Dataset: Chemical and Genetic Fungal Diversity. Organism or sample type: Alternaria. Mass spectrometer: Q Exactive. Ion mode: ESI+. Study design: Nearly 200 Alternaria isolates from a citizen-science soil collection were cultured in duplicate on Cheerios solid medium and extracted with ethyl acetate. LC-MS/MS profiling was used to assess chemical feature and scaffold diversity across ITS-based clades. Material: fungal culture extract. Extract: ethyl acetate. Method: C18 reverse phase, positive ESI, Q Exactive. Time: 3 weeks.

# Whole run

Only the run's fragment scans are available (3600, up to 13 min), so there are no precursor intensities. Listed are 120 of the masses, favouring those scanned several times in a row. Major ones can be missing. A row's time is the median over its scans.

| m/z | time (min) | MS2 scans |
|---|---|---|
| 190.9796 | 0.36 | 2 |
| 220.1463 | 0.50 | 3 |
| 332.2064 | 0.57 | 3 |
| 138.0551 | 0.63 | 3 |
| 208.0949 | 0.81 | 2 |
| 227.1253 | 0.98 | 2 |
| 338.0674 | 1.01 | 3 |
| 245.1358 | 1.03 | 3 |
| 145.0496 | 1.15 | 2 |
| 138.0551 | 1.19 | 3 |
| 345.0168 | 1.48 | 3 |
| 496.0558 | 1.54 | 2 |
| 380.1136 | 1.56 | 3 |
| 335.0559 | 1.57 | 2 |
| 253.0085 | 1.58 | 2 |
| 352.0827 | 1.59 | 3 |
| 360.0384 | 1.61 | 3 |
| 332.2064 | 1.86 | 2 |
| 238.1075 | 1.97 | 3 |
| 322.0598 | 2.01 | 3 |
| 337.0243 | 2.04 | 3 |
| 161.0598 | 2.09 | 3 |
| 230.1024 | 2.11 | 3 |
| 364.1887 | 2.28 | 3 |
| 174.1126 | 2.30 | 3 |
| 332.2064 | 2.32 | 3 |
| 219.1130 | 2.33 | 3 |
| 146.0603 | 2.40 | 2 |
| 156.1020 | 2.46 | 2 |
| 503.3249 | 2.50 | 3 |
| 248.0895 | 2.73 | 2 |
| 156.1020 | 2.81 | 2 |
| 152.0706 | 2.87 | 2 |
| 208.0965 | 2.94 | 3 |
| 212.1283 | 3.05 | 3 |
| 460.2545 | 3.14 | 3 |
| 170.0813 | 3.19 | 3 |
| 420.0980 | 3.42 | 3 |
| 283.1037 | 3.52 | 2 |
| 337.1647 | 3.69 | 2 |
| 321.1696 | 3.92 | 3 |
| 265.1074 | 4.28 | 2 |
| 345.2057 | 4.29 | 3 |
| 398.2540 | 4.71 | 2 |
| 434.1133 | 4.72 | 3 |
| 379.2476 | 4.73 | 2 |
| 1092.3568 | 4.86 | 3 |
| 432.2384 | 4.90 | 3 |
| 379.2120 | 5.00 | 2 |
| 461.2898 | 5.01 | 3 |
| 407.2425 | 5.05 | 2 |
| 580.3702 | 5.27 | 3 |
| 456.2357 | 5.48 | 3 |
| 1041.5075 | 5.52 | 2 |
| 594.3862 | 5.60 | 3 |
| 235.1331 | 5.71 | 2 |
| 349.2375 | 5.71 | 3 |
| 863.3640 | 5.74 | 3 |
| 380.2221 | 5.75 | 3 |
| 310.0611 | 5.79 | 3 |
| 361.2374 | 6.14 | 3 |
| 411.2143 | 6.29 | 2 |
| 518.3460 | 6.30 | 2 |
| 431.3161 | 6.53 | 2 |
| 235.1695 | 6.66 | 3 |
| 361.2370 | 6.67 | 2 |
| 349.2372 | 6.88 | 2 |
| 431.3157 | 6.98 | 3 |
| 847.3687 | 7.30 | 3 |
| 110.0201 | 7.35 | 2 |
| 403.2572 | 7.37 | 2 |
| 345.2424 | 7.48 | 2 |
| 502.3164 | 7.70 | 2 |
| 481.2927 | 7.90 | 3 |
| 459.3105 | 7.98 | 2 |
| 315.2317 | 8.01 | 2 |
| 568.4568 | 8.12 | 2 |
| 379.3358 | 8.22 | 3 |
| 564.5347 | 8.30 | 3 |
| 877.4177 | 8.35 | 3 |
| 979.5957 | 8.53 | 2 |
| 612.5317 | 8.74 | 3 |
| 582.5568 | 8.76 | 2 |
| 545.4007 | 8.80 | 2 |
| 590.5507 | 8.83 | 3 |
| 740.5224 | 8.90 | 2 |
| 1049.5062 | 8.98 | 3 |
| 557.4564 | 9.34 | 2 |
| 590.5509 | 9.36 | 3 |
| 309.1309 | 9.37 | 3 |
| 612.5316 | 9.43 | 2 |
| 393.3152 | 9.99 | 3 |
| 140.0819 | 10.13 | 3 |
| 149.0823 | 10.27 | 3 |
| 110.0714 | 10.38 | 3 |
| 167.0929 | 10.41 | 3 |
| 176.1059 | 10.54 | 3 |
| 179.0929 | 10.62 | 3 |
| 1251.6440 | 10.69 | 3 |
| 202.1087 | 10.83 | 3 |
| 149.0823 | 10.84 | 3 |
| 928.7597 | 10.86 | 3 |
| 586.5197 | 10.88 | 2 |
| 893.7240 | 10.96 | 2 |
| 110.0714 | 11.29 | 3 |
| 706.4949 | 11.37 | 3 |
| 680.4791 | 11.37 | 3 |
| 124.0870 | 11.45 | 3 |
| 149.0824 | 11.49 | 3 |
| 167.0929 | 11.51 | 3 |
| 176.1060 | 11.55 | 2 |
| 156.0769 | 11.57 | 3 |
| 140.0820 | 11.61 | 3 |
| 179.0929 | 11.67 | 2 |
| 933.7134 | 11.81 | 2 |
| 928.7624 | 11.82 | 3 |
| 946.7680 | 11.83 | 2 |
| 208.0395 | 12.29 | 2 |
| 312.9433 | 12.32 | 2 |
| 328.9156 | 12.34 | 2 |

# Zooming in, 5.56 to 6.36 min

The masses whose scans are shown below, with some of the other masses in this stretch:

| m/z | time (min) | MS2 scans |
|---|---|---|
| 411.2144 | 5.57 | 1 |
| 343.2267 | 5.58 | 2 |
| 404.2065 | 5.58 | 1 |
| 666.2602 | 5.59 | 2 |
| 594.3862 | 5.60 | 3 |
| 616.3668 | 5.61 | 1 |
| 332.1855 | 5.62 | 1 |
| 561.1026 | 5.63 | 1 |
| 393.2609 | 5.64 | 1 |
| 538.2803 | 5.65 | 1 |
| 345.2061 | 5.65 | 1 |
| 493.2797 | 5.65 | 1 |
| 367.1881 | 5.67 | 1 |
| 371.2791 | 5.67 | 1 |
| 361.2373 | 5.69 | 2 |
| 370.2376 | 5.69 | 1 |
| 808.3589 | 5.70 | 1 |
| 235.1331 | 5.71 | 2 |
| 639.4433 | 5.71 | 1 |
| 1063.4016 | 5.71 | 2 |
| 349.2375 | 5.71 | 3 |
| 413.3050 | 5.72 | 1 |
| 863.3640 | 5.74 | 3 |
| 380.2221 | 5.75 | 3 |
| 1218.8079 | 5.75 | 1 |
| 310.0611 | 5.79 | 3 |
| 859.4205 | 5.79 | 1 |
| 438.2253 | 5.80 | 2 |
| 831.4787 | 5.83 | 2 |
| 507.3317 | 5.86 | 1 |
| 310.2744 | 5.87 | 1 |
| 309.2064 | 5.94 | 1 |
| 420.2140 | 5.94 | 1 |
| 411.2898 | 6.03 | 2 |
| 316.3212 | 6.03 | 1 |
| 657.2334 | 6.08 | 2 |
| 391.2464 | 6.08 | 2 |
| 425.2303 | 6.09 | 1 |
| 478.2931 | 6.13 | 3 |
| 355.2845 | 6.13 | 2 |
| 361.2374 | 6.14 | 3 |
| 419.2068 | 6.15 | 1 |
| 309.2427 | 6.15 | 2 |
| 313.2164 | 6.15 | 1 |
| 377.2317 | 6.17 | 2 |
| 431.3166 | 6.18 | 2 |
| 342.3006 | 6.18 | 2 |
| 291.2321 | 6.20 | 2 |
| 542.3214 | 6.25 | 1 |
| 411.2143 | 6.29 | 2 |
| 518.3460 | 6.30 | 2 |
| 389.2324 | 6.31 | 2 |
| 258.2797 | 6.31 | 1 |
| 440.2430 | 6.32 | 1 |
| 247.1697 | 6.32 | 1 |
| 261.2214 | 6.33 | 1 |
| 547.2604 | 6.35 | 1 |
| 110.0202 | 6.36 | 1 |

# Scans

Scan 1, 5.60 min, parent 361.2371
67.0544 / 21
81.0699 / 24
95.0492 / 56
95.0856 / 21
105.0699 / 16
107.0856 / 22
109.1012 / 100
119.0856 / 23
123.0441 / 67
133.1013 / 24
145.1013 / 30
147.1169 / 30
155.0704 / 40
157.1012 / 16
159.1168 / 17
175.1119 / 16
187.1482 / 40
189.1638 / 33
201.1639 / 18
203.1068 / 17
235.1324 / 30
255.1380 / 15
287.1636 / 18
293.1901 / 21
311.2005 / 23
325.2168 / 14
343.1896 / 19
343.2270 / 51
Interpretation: Composition C22H33O4+; not identified further. Likely class: Prenol lipids.
Peak formulas, by exact mass:
  m/z 67.0544 C5H7+
  m/z 81.0699 C6H9+
  m/z 95.0492 C6H7O+
  m/z 95.0856 C7H11+
  m/z 105.0699 C8H9+
  m/z 107.0856 C8H11+
  m/z 109.1012 C8H13+
  m/z 119.0856 C9H11+
  m/z 123.0441 C7H7O2+
  m/z 133.1013 C10H13+
  m/z 145.1013 C11H13+
  m/z 147.1169 C11H15+
  m/z 155.0704 C8H11O3+
  m/z 157.1012 C12H13+
  m/z 159.1168 C12H15+
  m/z 175.1119 C12H15O+
  m/z 187.1482 C14H19+
  m/z 189.1638 C14H21+
  m/z 201.1639 C15H21+
  m/z 203.1068 C13H15O2+
  m/z 235.1324 C14H19O3+
  m/z 287.1636 C18H23O3+ (loss of C4H10O)
  m/z 293.1901 C21H25O+
  m/z 311.2005 C21H27O2+
  m/z 325.2168 C22H29O2+ (loss of 2 H2O)
  m/z 343.2270 C22H31O3+ (loss of H2O)

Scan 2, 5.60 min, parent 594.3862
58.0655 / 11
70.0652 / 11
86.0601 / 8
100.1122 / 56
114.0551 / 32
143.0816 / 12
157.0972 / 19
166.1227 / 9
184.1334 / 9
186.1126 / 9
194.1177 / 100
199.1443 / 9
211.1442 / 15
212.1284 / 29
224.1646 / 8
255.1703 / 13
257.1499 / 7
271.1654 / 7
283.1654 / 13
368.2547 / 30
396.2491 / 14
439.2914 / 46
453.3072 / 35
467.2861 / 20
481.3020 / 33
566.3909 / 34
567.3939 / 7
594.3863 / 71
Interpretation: C30H52N5O7+; most likely C30H51N5O7 as [M+H]+. No structure assigned. Likely class: Peptidomimetics.
Peak formulas, by exact mass:
  m/z 58.0655 C3H8N+
  m/z 70.0652 C4H8N+
  m/z 86.0601 C4H8NO+
  m/z 100.1122 C6H14N+
  m/z 114.0551 C5H8NO2+
  m/z 143.0816 C6H11N2O2+
  m/z 157.0972 C7H13N2O2+
  m/z 166.1227 C10H16NO+
  m/z 184.1334 C10H18NO2+
  m/z 186.1126 C9H16NO3+
  m/z 194.1177 C11H16NO2+
  m/z 199.1443 C10H19N2O2+
  m/z 211.1442 C11H19N2O2+
  m/z 212.1284 C11H18NO3+
  m/z 224.1646 C13H22NO2+
  m/z 255.1703 C13H23N2O3+
  m/z 257.1499 C12H21N2O4+
  m/z 271.1654 C13H23N2O4+
  m/z 283.1654 C14H23N2O4+
  m/z 368.2547 C19H34N3O4+
  m/z 396.2491 C20H34N3O5+
  m/z 439.2914 C22H39N4O5+
  m/z 453.3072 C23H41N4O5+
  m/z 467.2861 C23H39N4O6+
  m/z 481.3020 C24H41N4O6+
  m/z 566.3909 C29H52N5O6+ (loss of CO)
  m/z 594.3863 C30H52N5O7+ (precursor)
Possible structures for C30H51N5O7 [M+H]+ (probability):
  Destruxin B, CCC(C)C1N=C(O)C2CCCN2C(=O)C(CC(C)C)OC(=O)CCN=C(O)C(C)N(C)C(=O)C(C(C)C)N(C)C1=O (0.10)
  Bursaphelocide-B, CCC(C)C1N=C(O)C2CCCN2C(=O)C(C(C)CC)OC(=O)CCN=C(O)C(C)N(C)C(=O)C(C(C)C)N(C)C1=O (0.05)
  other (0.85)

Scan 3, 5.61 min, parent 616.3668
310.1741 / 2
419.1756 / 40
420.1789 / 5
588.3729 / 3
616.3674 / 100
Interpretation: Appears at about the same time as scan 2, and the two masses fit one molecule, C30H51N5O7, as [M+H]+ there and [M+Na]+ here. That would make the ion C30H51N5NaO7+.

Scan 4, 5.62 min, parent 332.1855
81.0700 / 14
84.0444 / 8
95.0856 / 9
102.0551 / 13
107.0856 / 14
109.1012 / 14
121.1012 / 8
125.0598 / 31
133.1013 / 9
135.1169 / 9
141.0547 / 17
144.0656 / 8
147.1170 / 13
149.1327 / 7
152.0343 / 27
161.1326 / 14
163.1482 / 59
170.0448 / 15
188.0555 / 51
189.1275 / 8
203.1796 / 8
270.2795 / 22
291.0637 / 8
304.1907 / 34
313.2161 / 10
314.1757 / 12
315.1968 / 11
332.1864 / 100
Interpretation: Composition C19H26NO4+; not identified further.
Peak formulas, by exact mass:
  m/z 81.0700 C6H9+
  m/z 84.0444 C4H6NO+
  m/z 95.0856 C7H11+
  m/z 102.0551 C4H8NO2+
  m/z 107.0856 C8H11+
  m/z 109.1012 C8H13+
  m/z 121.1012 C9H13+
  m/z 125.0598 C7H9O2+
  m/z 133.1013 C10H13+
  m/z 135.1169 C10H15+
  m/z 141.0547 C7H9O3+
  m/z 144.0656 C6H10NO3+
  m/z 147.1170 C11H15+
  m/z 149.1327 C11H17+
  m/z 152.0343 C7H6NO3+
  m/z 161.1326 C12H17+
  m/z 163.1482 C12H19+
  m/z 170.0448 C7H8NO4+
  m/z 189.1275 C13H17O+
  m/z 203.1796 C15H23+
  m/z 304.1907 C18H26NO3+ (loss of CO)
  m/z 314.1757 C19H24NO3+ (loss of H2O)
  m/z 332.1864 C19H26NO4+ (precursor)

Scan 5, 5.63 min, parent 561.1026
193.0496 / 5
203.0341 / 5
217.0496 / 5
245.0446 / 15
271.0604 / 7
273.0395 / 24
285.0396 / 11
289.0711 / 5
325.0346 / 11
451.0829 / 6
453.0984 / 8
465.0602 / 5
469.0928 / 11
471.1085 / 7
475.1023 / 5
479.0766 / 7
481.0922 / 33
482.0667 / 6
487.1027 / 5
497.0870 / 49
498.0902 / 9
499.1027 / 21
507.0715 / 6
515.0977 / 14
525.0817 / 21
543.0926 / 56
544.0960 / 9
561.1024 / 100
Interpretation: Composition C29H21O12+; not identified further.
Peak formulas, by exact mass:
  m/z 193.0496 C10H9O4+
  m/z 203.0341 C11H7O4+
  m/z 217.0496 C12H9O4+
  m/z 245.0446 C13H9O5+
  m/z 271.0604 C15H11O5+
  m/z 273.0395 C14H9O6+
  m/z 285.0396 C15H9O6+
  m/z 289.0711 C15H13O6+
  m/z 325.0346 C17H9O7+
  m/z 451.0829 C27H15O7+
  m/z 453.0984 C27H17O7+
  m/z 469.0928 C27H17O8+ (loss of C2H4O4)
  m/z 471.1085 C27H19O8+ (loss of C2H2O4)
  m/z 475.1023 C26H19O9+ (loss of C3H2O3)
  m/z 479.0766 C28H15O8+
  m/z 481.0922 C28H17O8+ (loss of CH4O4)
  m/z 487.1027 C27H19O9+ (loss of C2H2O3)
  m/z 497.0870 C28H17O9+ (loss of CH2O2 + H2O)
  m/z 499.1027 C28H19O9+ (loss of CH2O3)
  m/z 507.0715 C29H15O9+ (loss of 3 H2O)
  m/z 515.0977 C28H19O10+ (loss of CH2O2)
  m/z 525.0817 C29H17O10+ (loss of 2 H2O)
  m/z 543.0926 C29H19O11+ (loss of H2O)
  m/z 561.1024 C29H21O12+ (precursor)

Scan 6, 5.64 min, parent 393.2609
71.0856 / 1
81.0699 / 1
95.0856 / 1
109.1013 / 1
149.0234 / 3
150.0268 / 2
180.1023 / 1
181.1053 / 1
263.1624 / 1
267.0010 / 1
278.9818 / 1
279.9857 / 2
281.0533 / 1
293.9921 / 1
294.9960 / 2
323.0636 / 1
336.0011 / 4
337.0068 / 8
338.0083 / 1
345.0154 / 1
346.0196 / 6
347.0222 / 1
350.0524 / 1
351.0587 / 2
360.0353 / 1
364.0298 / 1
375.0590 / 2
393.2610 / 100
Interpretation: Ion formula probably C21H38NaO5+. Another ion of the same compound would help confirm this.

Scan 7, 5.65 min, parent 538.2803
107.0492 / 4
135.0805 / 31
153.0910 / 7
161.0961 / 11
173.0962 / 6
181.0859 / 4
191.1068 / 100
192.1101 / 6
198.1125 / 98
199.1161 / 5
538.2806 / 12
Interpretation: Ranked ion formulas (unconfirmed): C31H40NO7+ 0.81. Assuming C31H40NO7+: assigned ions: 198.1125 C10H16NO3+, 191.1068 C12H15O2+, 181.0859 C10H13O3+, 173.0962 C12H13O+, 161.0961 C11H13O+, 153.0910 C9H13O2+, 135.0805 C9H11O+, 107.0492 C7H7O+.

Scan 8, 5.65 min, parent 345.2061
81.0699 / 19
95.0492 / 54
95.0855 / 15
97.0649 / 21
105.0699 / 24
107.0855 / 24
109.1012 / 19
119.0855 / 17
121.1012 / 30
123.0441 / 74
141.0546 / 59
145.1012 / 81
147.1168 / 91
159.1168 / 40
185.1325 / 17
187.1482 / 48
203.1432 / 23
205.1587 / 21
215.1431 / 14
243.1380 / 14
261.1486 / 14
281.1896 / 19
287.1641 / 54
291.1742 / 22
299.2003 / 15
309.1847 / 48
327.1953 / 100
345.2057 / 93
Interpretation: Composition C21H29O4+; not identified further.
Peak formulas, by exact mass:
  m/z 81.0699 C6H9+
  m/z 95.0492 C6H7O+
  m/z 95.0855 C7H11+
  m/z 97.0649 C6H9O+
  m/z 105.0699 C8H9+
  m/z 107.0855 C8H11+
  m/z 109.1012 C8H13+
  m/z 119.0855 C9H11+
  m/z 121.1012 C9H13+
  m/z 123.0441 C7H7O2+
  m/z 141.0546 C7H9O3+
  m/z 145.1012 C11H13+
  m/z 147.1168 C11H15+
  m/z 159.1168 C12H15+
  m/z 185.1325 C14H17+
  m/z 187.1482 C14H19+
  m/z 203.1432 C14H19O+
  m/z 205.1587 C14H21O+
  m/z 215.1431 C15H19O+
  m/z 243.1380 C16H19O2+
  m/z 261.1486 C16H21O3+ (loss of C5H8O)
  m/z 281.1896 C20H25O+ (loss of CH2O2 + H2O)
  m/z 287.1641 C18H23O3+ (loss of C3H6O)
  m/z 291.1742 C21H23O+ (loss of 3 H2O)
  m/z 299.2003 C20H27O2+ (loss of CH2O2)
  m/z 309.1847 C21H25O2+ (loss of 2 H2O)
  m/z 327.1953 C21H27O3+ (loss of H2O)
  m/z 345.2057 C21H29O4+ (precursor)

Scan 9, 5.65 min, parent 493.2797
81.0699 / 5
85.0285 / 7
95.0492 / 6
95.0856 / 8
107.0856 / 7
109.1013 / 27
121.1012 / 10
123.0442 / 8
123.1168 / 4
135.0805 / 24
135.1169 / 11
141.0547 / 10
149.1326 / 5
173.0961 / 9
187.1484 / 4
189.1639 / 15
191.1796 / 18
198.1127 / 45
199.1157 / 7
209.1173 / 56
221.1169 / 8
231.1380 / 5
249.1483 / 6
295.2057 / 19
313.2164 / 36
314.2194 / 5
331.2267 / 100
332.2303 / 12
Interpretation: C27H41O8+; most likely C27H40O8 as [M+H]+. No structure assigned.
Peak formulas, by exact mass:
  m/z 81.0699 C6H9+
  m/z 85.0285 C4H5O2+
  m/z 95.0492 C6H7O+
  m/z 95.0856 C7H11+
  m/z 107.0856 C8H11+
  m/z 109.1013 C8H13+
  m/z 121.1012 C9H13+
  m/z 123.0442 C7H7O2+
  m/z 123.1168 C9H15+
  m/z 135.0805 C9H11O+
  m/z 135.1169 C10H15+
  m/z 141.0547 C7H9O3+
  m/z 149.1326 C11H17+
  m/z 173.0961 C12H13O+
  m/z 187.1484 C14H19+
  m/z 189.1639 C14H21+
  m/z 191.1796 C14H23+
  m/z 209.1173 C12H17O3+
  m/z 221.1169 C13H17O3+
  m/z 231.1380 C15H19O2+
  m/z 249.1483 C15H21O3+
  m/z 295.2057 C21H27O+
  m/z 313.2164 C21H29O2+
  m/z 331.2267 C21H31O3+

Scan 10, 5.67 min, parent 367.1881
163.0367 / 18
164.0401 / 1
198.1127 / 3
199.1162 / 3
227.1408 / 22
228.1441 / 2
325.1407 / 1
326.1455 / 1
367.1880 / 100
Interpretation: C21H28NaO4+; most likely C21H28O4 as [M+Na]+. No structure assigned.
Peak formulas, by exact mass:
  m/z 163.0367 C7H8NaO3+
  m/z 227.1408 C14H20NaO+
  m/z 325.1407 C18H22NaO4+ (loss of C3H6)
  m/z 367.1880 C21H28NaO4+ (precursor)
Possible structures for C21H28O4 [M+Na]+ (probability):
  CC1CC(=O)C2=C(O1)OC1(C)CCC3C(C)(C)C=CC(=O)C3(C)C1C2 (0.16)
  CC1CC2=C(CC3C(C)(CCC4C(C)(C)C=CC(=O)C43C)O2)C(=O)O1 (0.09)
  CC(C=O)=CCCC(C)C1=CCC2(C)OC3=C(CC12)C(=O)CCC3O (0.05)
  other (0.70)

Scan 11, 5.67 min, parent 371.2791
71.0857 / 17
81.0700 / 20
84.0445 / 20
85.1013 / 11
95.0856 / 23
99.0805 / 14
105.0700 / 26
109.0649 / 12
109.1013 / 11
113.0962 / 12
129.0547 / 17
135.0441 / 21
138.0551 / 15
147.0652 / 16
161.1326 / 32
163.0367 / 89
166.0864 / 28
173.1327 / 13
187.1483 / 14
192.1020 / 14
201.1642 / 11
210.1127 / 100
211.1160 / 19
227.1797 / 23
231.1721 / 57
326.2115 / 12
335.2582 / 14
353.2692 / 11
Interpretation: Ion formula probably C21H39O5+. A better scan would help confirm this.

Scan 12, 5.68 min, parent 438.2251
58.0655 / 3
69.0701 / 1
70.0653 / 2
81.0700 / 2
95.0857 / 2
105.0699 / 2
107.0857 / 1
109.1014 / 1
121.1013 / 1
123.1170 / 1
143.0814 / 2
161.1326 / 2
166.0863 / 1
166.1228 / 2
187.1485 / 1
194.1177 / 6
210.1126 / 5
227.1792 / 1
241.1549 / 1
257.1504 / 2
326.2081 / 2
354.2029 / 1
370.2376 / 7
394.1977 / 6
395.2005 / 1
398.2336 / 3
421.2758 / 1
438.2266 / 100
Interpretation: C24H33NNaO5+; most likely C24H33NO5 as [M+Na]+. No structure assigned. A better scan would help confirm this.
Peak formulas, by exact mass:
  m/z 58.0655 C3H8N+
  m/z 69.0701 C5H9+
  m/z 70.0653 C4H8N+
  m/z 81.0700 C6H9+
  m/z 95.0857 C7H11+
  m/z 105.0699 C8H9+
  m/z 107.0857 C8H11+
  m/z 109.1014 C8H13+
  m/z 121.1013 C9H13+
  m/z 123.1170 C9H15+
  m/z 161.1326 C12H17+
  m/z 166.0863 C9H12NO2+
  m/z 166.1228 C10H16NO+
  m/z 187.1485 C14H19+
  m/z 194.1177 C11H16NO2+
  m/z 210.1126 C11H16NO3+
  m/z 227.1792 C17H23+
  m/z 326.2081 C19H29NNaO2+
  m/z 370.2376 C23H32NO3+ (loss of CHNaO2)
  m/z 398.2336 C24H32NO4+ (loss of HNaO)
  m/z 438.2266 C24H33NNaO5+ (precursor)

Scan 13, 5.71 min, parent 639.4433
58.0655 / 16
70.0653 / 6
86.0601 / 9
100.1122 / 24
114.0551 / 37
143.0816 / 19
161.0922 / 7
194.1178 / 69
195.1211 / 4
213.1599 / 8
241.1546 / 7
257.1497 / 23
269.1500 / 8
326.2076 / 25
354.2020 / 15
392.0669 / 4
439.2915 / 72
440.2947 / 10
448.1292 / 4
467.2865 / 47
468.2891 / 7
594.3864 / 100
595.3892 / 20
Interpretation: Tentatively Homodestcardin, CCC(C)C1NC(=O)C2C(C)CCN2C(=O)C(CC(C)C)OC(=O)CCNC(=O)C(C)N(C)C(=O)C(C(C)CC)N(C)C1=O or a related isomer (C32H55N5O7, [M+NH4]+).
Peak formulas, by exact mass:
  m/z 58.0655 C3H8N+
  m/z 70.0653 C4H8N+
  m/z 86.0601 C4H8NO+
  m/z 100.1122 C6H14N+
  m/z 114.0551 C5H8NO2+
  m/z 143.0816 C6H11N2O2+
  m/z 161.0922 C6H13N2O3+
  m/z 194.1178 C11H16NO2+
  m/z 213.1599 C11H21N2O2+
  m/z 241.1546 C12H21N2O3+
  m/z 257.1497 C12H21N2O4+
  m/z 269.1500 C13H21N2O4+
  m/z 326.2076 C16H28N3O4+
  m/z 354.2020 C17H28N3O5+
  m/z 439.2915 C22H39N4O5+
  m/z 467.2865 C23H39N4O6+
  m/z 594.3864 C30H52N5O7+ (loss of C2H7N)

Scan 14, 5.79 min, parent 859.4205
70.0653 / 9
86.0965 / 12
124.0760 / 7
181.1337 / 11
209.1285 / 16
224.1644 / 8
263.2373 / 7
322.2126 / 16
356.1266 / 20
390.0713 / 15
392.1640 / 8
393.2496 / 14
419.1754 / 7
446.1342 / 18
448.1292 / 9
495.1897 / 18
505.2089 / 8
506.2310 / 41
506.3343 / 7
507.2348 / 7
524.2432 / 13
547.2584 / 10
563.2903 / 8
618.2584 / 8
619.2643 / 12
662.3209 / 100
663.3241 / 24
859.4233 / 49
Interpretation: Fragments with one fitting formula: 124.0760 C7H10NO+, 86.0965 C5H12N+, 70.0653 C4H8N+.

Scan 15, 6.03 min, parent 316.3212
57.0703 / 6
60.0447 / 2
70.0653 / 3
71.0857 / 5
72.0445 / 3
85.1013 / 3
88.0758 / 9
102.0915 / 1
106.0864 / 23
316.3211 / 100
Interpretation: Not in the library, but it fragments like 2,2'-(Tetradecylimino)diethanol (CCCCCCCCCCCCCCN(CCO)CCO) offset by +14.0157 = +CH2. 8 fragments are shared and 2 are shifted. Ion C19H42NO2+, neutral C19H41NO2. Treat the relationship as a lead only.
Peak formulas, by exact mass:
  m/z 57.0703 C4H9+
  m/z 60.0447 C2H6NO+
  m/z 70.0653 C4H8N+
  m/z 71.0857 C5H11+
  m/z 85.1013 C6H13+
  m/z 88.0758 C4H10NO+
  m/z 102.0915 C5H12NO+
  m/z 106.0864 C4H12NO2+
  m/z 316.3211 C19H42NO2+ (precursor)

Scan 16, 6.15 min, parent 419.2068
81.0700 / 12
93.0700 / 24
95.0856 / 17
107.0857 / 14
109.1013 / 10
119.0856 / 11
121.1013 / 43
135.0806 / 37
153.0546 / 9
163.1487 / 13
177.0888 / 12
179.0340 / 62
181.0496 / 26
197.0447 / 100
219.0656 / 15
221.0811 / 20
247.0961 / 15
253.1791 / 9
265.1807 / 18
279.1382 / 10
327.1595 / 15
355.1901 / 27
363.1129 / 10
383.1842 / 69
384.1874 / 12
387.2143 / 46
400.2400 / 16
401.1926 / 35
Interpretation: C23H31O7+; most likely C23H30O7 as [M+H]+. No structure assigned.
Peak formulas, by exact mass:
  m/z 81.0700 C6H9+
  m/z 93.0700 C7H9+
  m/z 95.0856 C7H11+
  m/z 107.0857 C8H11+
  m/z 109.1013 C8H13+
  m/z 119.0856 C9H11+
  m/z 121.1013 C9H13+
  m/z 135.0806 C9H11O+
  m/z 153.0546 C8H9O3+
  m/z 163.1487 C12H19+
  m/z 179.0340 C9H7O4+
  m/z 181.0496 C9H9O4+
  m/z 197.0447 C9H9O5+
  m/z 219.0656 C12H11O4+
  m/z 221.0811 C12H13O4+
  m/z 247.0961 C14H15O4+
  m/z 253.1791 C15H25O3+
  m/z 265.1807 C16H25O3+
  m/z 327.1595 C20H23O4+ (loss of C3H8O3)
  m/z 355.1901 C22H27O4+ (loss of CH2O2 + H2O)
  m/z 383.1842 C23H27O5+ (loss of 2 H2O)

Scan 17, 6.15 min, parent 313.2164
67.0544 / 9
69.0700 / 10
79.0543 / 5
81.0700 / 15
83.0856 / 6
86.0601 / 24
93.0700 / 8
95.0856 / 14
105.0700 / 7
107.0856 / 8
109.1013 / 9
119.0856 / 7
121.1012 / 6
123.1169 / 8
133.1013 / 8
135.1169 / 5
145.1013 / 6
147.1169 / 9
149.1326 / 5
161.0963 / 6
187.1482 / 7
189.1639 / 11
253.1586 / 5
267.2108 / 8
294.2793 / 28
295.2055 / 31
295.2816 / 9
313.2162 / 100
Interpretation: Composition C21H29O2+; not identified further. A better scan would help confirm this.
Peak formulas, by exact mass:
  m/z 67.0544 C5H7+
  m/z 69.0700 C5H9+
  m/z 79.0543 C6H7+
  m/z 81.0700 C6H9+
  m/z 83.0856 C6H11+
  m/z 93.0700 C7H9+
  m/z 95.0856 C7H11+
  m/z 105.0700 C8H9+
  m/z 107.0856 C8H11+
  m/z 109.1013 C8H13+
  m/z 119.0856 C9H11+
  m/z 121.1012 C9H13+
  m/z 123.1169 C9H15+
  m/z 133.1013 C10H13+
  m/z 135.1169 C10H15+
  m/z 145.1013 C11H13+
  m/z 147.1169 C11H15+
  m/z 149.1326 C11H17+
  m/z 161.0963 C11H13O+
  m/z 187.1482 C14H19+
  m/z 189.1639 C14H21+
  m/z 253.1586 C18H21O+ (loss of C3H8O)
  m/z 267.2108 C20H27+ (loss of CH2O2)
  m/z 295.2055 C21H27O+ (loss of H2O)
  m/z 313.2162 C21H29O2+ (precursor)

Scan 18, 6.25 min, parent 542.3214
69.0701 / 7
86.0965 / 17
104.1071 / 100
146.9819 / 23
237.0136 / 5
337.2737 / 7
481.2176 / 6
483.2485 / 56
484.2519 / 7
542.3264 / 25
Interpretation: C26H50NNaO7P+; most likely C26H50NO7P as [M+Na]+. No structure assigned. Likely class: Glycerophospholipids.
Peak formulas, by exact mass:
  m/z 69.0701 C5H9+
  m/z 86.0965 C5H12N+
  m/z 104.1071 C5H14NO+
  m/z 146.9819 C2H5NaO4P+
  m/z 237.0136 C5H11NaO7P+
  m/z 337.2737 C21H37O3+
  m/z 483.2485 C23H41NaO7P+ (loss of C3H9N)
  m/z 542.3264 C26H50NNaO7P+ (precursor)

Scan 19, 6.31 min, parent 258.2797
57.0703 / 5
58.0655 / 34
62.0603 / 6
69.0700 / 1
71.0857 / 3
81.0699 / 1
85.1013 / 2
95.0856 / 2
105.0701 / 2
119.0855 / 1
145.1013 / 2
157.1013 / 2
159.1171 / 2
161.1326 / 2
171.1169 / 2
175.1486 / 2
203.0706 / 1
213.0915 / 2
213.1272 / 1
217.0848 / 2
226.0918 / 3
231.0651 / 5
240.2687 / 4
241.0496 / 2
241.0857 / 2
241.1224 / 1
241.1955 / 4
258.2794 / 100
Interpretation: Ion formula probably C16H36NO+.
Peak formulas, by exact mass:
  m/z 57.0703 C4H9+
  m/z 58.0655 C3H8N+
  m/z 62.0603 C2H8NO+
  m/z 69.0700 C5H9+
  m/z 71.0857 C5H11+
  m/z 81.0699 C6H9+
  m/z 85.1013 C6H13+
  m/z 95.0856 C7H11+
  m/z 240.2687 C16H34N+ (loss of H2O)
  m/z 258.2794 C16H36NO+ (precursor)

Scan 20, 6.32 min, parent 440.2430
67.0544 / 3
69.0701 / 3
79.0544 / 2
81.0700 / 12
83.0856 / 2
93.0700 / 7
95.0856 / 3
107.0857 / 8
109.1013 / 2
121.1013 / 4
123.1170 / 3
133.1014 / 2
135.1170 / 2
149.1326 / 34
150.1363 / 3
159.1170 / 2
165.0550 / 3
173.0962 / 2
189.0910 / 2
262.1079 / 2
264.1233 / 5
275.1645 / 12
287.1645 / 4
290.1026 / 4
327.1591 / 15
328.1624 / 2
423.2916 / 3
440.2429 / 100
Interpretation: Ion formula probably C26H34NO5+.
Peak formulas, by exact mass:
  m/z 67.0544 C5H7+
  m/z 69.0701 C5H9+
  m/z 79.0544 C6H7+
  m/z 81.0700 C6H9+
  m/z 83.0856 C6H11+
  m/z 93.0700 C7H9+
  m/z 95.0856 C7H11+
  m/z 107.0857 C8H11+
  m/z 109.1013 C8H13+
  m/z 121.1013 C9H13+
  m/z 123.1170 C9H15+
  m/z 133.1014 C10H13+
  m/z 135.1170 C10H15+
  m/z 149.1326 C11H17+
  m/z 159.1170 C12H15+
  m/z 165.0550 C9H9O3+
  m/z 173.0962 C12H13O+
  m/z 189.0910 C12H13O2+
  m/z 262.1079 C14H16NO4+
  m/z 264.1233 C14H18NO4+
  m/z 275.1645 C17H23O3+
  m/z 287.1645 C18H23O3+
  m/z 290.1026 C15H16NO5+
  m/z 327.1591 C20H23O4+
  m/z 440.2429 C26H34NO5+ (precursor)

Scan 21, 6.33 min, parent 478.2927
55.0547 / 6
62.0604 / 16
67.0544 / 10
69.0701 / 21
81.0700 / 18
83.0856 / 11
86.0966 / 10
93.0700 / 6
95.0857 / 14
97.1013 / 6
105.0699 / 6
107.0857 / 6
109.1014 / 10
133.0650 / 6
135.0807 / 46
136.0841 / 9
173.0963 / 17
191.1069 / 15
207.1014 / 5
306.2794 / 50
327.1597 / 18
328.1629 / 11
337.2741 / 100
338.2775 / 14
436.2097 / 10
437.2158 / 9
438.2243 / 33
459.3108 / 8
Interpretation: Lipid: LPE 18:2 (C23H44NO7P, [M+H]+).
Peak formulas, by exact mass:
  m/z 55.0547 C4H7+
  m/z 62.0604 C2H8NO+
  m/z 67.0544 C5H7+
  m/z 69.0701 C5H9+
  m/z 81.0700 C6H9+
  m/z 83.0856 C6H11+
  m/z 93.0700 C7H9+
  m/z 95.0857 C7H11+
  m/z 97.1013 C7H13+
  m/z 105.0699 C8H9+
  m/z 107.0857 C8H11+
  m/z 109.1014 C8H13+
  m/z 133.0650 C9H9O+
  m/z 135.0807 C9H11O+
  m/z 173.0963 C12H13O+
  m/z 191.1069 C12H15O2+
  m/z 207.1014 C12H15O3+
  m/z 306.2794 C20H36NO+
  m/z 337.2741 C21H37O3+

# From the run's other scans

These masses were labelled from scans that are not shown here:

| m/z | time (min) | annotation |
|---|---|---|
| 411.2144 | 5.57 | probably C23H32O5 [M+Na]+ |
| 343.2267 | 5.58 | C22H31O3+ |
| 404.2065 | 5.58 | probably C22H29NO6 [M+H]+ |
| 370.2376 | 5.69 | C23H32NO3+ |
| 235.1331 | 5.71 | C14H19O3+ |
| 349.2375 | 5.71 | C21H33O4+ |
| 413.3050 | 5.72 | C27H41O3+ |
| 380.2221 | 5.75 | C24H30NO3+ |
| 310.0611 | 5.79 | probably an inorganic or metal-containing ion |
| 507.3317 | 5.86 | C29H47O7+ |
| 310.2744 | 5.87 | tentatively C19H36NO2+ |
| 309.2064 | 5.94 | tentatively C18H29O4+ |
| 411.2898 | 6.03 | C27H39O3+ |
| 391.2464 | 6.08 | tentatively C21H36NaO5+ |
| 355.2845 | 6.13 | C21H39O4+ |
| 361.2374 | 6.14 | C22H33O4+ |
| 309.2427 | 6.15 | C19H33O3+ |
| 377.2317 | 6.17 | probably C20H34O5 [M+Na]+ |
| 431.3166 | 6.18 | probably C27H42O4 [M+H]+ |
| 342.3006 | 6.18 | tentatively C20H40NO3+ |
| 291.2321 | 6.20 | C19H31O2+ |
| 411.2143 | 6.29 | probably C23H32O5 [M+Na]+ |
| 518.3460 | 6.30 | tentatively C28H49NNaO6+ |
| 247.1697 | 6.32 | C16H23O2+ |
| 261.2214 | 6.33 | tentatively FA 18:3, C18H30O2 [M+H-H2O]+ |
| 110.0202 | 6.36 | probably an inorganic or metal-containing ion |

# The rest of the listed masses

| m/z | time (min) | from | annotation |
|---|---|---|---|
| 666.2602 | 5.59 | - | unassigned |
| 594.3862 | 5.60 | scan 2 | probably C30H51N5O7 [M+H]+ |
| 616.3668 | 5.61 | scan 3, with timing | probably [M+Na]+ of the molecule that gives 594.3862 (C30H51N5O7) |
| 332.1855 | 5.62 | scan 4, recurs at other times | C19H26NO4+ (perhaps background, or a peak's tail) |
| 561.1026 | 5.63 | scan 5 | C29H21O12+ |
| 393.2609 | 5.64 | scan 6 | tentatively C21H38NaO5+ |
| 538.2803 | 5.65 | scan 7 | unassigned |
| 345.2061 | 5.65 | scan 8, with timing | probably [M+H]+ of the molecule that gives 367.1881 (C21H28O4) |
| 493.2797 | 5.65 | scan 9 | probably C27H40O8 [M+H]+ |
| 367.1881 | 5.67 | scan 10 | probably C21H28O4 [M+Na]+ |
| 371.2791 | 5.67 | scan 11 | tentatively C21H39O5+ |
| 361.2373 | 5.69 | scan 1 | C22H33O4+ |
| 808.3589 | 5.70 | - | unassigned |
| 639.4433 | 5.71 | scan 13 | tentatively Homodestcardin or an isomer, C32H55N5O7 [M+NH4]+ |
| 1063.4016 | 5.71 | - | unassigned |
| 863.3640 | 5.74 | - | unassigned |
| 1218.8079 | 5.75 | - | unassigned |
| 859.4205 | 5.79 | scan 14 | unassigned |
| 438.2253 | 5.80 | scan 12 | probably C24H33NO5 [M+Na]+ |
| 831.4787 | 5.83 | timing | probably [2M+H]+ of the molecule that gives 438.2253 (C24H33NO5) |
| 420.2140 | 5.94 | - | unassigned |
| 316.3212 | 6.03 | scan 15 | C19H42NO2+ |
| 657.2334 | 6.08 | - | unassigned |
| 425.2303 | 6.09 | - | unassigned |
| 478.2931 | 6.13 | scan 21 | LPE 18:2, C23H44NO7P [M+H]+ |
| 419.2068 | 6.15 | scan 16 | probably C23H30O7 [M+H]+ |
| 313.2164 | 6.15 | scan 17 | probably C21H29O2+ |
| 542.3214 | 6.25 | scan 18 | probably C26H50NO7P [M+Na]+ |
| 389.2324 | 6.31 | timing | probably [M+H]+ of the molecule that gives 411.2143 (C23H32O5) |
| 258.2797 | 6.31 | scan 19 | tentatively C16H36NO+ |
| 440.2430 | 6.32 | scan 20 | tentatively C26H34NO5+ |
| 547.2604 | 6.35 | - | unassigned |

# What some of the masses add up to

- At 5.60 min, 2 masses probably come from one molecule, C30H51N5O7: 594.3862 [M+H]+ and 616.3668 [M+Na]+.
- At 5.67 min, 2 masses probably come from one molecule, C21H28O4: 367.1881 [M+Na]+ and 345.2061 [M+H]+.
- At 5.80 min, 2 masses probably come from one molecule, C24H33NO5: 438.2253 [M+Na]+ and 831.4787 [2M+H]+.
- At 6.29 min, 2 masses probably come from one molecule, C23H32O5: 411.2143 [M+Na]+ and 389.2324 [M+H]+.